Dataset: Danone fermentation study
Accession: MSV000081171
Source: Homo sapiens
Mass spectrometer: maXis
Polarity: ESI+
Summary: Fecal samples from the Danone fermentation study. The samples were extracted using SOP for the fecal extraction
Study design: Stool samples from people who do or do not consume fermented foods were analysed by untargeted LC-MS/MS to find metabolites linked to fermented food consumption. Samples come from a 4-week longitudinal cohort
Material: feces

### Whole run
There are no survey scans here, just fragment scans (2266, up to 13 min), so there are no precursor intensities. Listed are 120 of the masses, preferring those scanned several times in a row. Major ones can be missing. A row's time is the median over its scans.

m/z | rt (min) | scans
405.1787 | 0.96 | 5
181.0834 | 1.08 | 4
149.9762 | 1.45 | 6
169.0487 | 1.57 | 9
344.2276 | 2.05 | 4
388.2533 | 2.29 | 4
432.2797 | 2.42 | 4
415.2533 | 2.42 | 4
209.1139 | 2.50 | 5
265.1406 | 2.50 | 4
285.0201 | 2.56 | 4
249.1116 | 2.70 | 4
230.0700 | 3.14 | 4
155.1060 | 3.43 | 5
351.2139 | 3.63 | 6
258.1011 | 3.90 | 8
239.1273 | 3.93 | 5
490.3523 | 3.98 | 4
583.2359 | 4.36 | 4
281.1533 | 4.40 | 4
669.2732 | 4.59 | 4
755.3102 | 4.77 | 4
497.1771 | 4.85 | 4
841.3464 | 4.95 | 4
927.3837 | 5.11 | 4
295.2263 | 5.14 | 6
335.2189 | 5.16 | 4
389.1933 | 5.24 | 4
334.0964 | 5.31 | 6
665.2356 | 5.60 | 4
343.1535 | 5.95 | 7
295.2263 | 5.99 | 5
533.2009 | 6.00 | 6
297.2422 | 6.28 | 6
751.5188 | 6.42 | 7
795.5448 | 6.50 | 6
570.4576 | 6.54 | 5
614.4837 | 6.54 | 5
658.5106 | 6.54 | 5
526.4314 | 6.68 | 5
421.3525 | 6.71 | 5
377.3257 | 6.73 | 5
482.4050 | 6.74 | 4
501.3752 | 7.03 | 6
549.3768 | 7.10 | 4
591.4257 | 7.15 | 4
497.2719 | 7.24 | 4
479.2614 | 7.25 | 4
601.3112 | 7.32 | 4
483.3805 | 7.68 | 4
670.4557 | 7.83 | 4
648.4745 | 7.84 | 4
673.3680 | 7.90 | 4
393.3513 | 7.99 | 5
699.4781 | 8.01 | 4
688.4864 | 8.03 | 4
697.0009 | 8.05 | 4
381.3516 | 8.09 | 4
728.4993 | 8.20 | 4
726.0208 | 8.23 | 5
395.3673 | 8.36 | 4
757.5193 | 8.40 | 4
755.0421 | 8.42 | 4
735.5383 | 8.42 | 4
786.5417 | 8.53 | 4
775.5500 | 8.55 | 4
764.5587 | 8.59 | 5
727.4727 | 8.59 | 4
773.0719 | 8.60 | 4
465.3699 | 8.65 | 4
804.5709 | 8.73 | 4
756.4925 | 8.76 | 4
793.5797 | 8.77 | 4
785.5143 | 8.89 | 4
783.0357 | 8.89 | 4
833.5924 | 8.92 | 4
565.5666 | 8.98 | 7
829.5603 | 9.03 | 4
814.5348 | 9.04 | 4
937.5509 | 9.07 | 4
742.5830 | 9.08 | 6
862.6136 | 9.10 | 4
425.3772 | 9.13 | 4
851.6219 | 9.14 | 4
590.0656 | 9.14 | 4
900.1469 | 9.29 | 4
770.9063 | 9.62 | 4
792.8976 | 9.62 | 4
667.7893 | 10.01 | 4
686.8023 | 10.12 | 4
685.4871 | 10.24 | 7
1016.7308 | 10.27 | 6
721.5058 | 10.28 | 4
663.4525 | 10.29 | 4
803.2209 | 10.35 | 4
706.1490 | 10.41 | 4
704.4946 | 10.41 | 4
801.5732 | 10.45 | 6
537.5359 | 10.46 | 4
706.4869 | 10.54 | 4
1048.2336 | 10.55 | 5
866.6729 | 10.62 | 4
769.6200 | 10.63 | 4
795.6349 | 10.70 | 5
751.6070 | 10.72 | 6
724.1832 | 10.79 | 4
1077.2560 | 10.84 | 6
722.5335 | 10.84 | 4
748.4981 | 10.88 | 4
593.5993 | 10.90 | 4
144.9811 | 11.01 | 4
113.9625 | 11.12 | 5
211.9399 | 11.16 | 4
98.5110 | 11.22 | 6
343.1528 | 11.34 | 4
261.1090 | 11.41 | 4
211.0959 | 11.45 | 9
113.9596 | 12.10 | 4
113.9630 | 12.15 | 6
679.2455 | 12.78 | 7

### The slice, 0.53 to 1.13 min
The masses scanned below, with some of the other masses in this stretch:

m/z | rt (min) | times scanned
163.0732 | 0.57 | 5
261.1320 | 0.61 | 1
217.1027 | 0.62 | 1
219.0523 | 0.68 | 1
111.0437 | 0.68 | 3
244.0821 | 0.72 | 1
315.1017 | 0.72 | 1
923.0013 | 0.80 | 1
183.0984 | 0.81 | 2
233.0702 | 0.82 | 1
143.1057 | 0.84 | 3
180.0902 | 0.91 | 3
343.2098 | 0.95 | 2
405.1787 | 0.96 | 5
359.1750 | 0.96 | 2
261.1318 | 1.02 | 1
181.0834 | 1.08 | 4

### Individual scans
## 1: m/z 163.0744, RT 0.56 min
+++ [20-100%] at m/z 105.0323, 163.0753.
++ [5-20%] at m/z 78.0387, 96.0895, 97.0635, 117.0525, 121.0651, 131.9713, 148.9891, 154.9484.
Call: Ion formula probably C10H11O2+. A better scan would help confirm this.

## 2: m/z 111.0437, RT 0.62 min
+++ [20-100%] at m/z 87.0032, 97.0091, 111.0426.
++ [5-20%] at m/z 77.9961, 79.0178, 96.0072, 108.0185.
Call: Ion formula probably C6H7O2+. A better scan would help confirm this.

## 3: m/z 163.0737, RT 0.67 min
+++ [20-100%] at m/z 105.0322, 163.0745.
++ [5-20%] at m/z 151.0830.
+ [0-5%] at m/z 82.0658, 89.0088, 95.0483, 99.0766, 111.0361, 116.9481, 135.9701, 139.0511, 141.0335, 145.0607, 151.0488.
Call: Fragments with one fitting formula: 82.0658 C5H8N+.

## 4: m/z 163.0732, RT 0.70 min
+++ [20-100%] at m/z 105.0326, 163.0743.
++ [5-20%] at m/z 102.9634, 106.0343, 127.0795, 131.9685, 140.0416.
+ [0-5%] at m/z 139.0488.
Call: Not annotated.

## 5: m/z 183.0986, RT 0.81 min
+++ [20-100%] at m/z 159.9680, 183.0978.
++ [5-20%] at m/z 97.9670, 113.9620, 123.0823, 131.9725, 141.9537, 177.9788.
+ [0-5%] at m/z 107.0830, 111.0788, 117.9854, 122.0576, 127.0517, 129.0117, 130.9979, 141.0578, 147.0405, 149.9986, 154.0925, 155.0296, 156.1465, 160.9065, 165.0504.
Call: Likely inorganic or metal-containing ion. A better scan would help confirm this.

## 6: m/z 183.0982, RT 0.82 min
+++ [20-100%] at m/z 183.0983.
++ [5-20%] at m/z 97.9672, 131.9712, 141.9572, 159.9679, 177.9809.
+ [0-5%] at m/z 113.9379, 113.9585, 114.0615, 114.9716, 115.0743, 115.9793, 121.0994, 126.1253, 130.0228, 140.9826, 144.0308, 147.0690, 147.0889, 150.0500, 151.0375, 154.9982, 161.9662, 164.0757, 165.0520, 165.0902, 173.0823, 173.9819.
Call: Likely inorganic or metal-containing ion.

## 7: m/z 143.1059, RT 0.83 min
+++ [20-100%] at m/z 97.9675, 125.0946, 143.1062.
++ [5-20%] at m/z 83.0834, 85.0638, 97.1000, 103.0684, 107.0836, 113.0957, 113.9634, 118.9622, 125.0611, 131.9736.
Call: Likely formula C8H14O2 ([M+H]+, ion C8H15O2+).

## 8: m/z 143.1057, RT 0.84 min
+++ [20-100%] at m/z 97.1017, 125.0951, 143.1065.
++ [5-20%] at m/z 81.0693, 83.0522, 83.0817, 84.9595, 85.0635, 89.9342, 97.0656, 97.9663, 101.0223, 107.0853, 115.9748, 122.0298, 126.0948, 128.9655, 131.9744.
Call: Ion formula C8H15O2+; adduct and structure open. A better scan would help confirm this.
Peaks: m/z 81.0693 C6H9+ | m/z 97.0656 C6H9O+ | m/z 97.1017 C7H13+ | m/z 107.0853 C8H11+ | m/z 125.0951 C8H13O+ | m/z 143.1065 precursor
Ranked candidates for C8H14O2 [M+H]+: gamma-Octanolactone, CCCCC1CCC(=O)O1 (0.24) | CCCC1CCCC(=O)O1 (0.14) | something else (0.62)

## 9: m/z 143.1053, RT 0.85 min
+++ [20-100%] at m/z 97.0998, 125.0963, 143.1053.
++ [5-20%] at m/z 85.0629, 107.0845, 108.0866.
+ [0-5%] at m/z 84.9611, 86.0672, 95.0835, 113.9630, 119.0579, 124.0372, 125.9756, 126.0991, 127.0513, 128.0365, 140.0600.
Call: Neutral losses: 2 H2O to 107.0845, CH2O2 to 97.0998. Fragments with one fitting formula: 125.0963 C8H13O+.

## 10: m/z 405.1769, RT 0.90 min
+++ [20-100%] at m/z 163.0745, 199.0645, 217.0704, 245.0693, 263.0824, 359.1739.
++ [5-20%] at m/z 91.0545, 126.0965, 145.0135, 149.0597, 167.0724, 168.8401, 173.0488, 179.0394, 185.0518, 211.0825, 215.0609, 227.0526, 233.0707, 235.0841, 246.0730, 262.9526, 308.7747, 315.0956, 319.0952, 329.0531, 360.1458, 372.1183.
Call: Ion formula probably C22H26N2NaO4+. A better scan would help confirm this.
Peaks: m/z 91.0545 C7H7+ | m/z 149.0597 C9H9O2+ | m/z 163.0745 C10H11O2+ | m/z 217.0704 C10H12NNaO3+• | m/z 233.0707 C15H9N2O+ | m/z 235.0841 C13H12N2NaO+ | m/z 245.0693 C14H10N2NaO+ | m/z 319.0952 C18H16NaO4+ | m/z 359.1739 C21H24N2NaO2+

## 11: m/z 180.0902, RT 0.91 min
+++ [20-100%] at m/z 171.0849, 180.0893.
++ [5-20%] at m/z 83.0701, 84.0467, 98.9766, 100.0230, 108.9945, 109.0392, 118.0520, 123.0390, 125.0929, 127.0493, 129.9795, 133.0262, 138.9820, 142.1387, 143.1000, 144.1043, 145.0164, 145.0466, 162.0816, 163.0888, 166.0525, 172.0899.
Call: Fragments with one fitting formula: 127.0493 C5H7N2O2+, 109.0392 C5H5N2O+.

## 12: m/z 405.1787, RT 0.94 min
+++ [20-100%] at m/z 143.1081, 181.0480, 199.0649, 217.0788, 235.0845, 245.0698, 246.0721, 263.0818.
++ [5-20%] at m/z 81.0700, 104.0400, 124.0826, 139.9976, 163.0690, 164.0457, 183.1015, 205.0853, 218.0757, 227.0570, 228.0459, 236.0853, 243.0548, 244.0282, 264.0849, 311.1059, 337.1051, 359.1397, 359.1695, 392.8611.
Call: Ion formula probably C24H25N2O4+. A better scan would help confirm this.
Peaks: m/z 81.0700 C6H9+ | m/z 164.0457 C9H8O3+• | m/z 183.1015 C10H15O3+ | m/z 205.0853 C12H13O3+ | m/z 227.0570 C13H9NO3+• | m/z 235.0845 C12H13NO4+• | m/z 245.0698 C16H9N2O+ | m/z 263.0818 C16H11N2O2+ | m/z 311.1059 C22H15O2+ | m/z 359.1397 C22H19N2O3+

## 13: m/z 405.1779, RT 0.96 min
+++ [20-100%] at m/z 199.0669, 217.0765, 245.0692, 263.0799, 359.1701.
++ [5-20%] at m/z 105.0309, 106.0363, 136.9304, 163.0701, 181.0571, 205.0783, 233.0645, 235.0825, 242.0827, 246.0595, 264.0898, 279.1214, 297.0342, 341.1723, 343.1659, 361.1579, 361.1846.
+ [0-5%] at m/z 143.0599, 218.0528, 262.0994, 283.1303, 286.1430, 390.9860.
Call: Ion formula probably C24H25N2O4+. A better scan would help confirm this.
Peaks: m/z 143.0599 C9H7N2+ | m/z 163.0701 C5H11N2O4+ | m/z 217.0765 C15H9N2+ | m/z 245.0692 C16H9N2O+ | m/z 263.0799 C16H11N2O2+ | m/z 286.1430 C17H20NO3+

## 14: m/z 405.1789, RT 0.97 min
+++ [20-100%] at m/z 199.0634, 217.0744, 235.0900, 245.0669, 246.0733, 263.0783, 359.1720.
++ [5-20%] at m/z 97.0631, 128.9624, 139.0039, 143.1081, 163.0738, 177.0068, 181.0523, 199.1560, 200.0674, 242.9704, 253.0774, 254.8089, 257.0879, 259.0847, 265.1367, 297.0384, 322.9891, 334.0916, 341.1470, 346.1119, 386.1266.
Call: Ion formula probably C24H25N2O4+. A better scan would help confirm this.

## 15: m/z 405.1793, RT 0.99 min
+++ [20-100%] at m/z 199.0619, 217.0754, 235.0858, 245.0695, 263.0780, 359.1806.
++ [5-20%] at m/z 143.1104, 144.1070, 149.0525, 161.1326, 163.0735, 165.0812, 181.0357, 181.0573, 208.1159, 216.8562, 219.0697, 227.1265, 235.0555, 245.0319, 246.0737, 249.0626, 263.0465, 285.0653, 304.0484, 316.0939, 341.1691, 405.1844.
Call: Ion formula probably C24H25N2O4+. A better scan would help confirm this.
Peaks: m/z 161.1326 C12H17+ | m/z 199.0619 C12H9NO2+• | m/z 217.0754 C15H9N2+ | m/z 227.1265 C12H19O4+ | m/z 235.0858 C15H11N2O+ | m/z 245.0695 C16H9N2O+ | m/z 405.1844 precursor

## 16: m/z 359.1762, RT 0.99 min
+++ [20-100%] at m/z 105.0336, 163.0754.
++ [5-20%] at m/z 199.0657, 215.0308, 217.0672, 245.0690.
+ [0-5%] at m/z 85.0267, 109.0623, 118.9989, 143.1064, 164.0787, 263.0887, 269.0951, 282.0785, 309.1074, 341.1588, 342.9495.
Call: Ion formula probably C20H24FN2O3+.
Peaks: m/z 143.1064 C8H15O2+ | m/z 199.0657 C12H8FN2+

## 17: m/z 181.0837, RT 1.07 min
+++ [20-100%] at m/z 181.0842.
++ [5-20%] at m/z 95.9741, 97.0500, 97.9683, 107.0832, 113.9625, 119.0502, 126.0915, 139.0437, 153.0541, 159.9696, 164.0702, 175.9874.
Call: Likely inorganic or metal-containing ion. A better scan would help confirm this.

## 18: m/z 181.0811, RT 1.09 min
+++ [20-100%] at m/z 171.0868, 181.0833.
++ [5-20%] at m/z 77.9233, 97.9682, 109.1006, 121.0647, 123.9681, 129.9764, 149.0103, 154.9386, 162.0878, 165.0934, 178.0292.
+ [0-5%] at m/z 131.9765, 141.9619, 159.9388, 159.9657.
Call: Fragments with one fitting formula: 109.1006 C8H13+.

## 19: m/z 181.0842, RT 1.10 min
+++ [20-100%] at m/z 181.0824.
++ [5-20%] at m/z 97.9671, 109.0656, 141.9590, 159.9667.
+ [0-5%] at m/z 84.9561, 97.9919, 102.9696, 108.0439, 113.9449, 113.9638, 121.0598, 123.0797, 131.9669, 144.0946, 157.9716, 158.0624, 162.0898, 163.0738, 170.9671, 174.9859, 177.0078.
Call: Likely inorganic or metal-containing ion. A better scan would help confirm this.

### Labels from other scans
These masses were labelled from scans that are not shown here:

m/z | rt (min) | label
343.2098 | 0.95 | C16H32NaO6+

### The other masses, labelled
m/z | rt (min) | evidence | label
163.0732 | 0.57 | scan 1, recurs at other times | tentatively C10H11O2+ (perhaps background, or a peak's tail)
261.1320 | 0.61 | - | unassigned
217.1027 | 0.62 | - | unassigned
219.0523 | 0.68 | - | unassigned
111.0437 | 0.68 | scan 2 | tentatively C6H7O2+
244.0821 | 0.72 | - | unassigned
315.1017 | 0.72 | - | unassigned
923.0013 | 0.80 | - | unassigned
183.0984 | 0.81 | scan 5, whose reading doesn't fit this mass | unassigned
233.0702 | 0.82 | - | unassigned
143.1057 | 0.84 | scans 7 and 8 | probably C8H14O2 [M+H]+
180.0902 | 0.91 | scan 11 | unassigned
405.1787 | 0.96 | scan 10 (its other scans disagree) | tentatively C22H26N2NaO4+
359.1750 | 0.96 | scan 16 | tentatively C20H24FN2O3+
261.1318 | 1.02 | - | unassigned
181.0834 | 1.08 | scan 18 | unassigned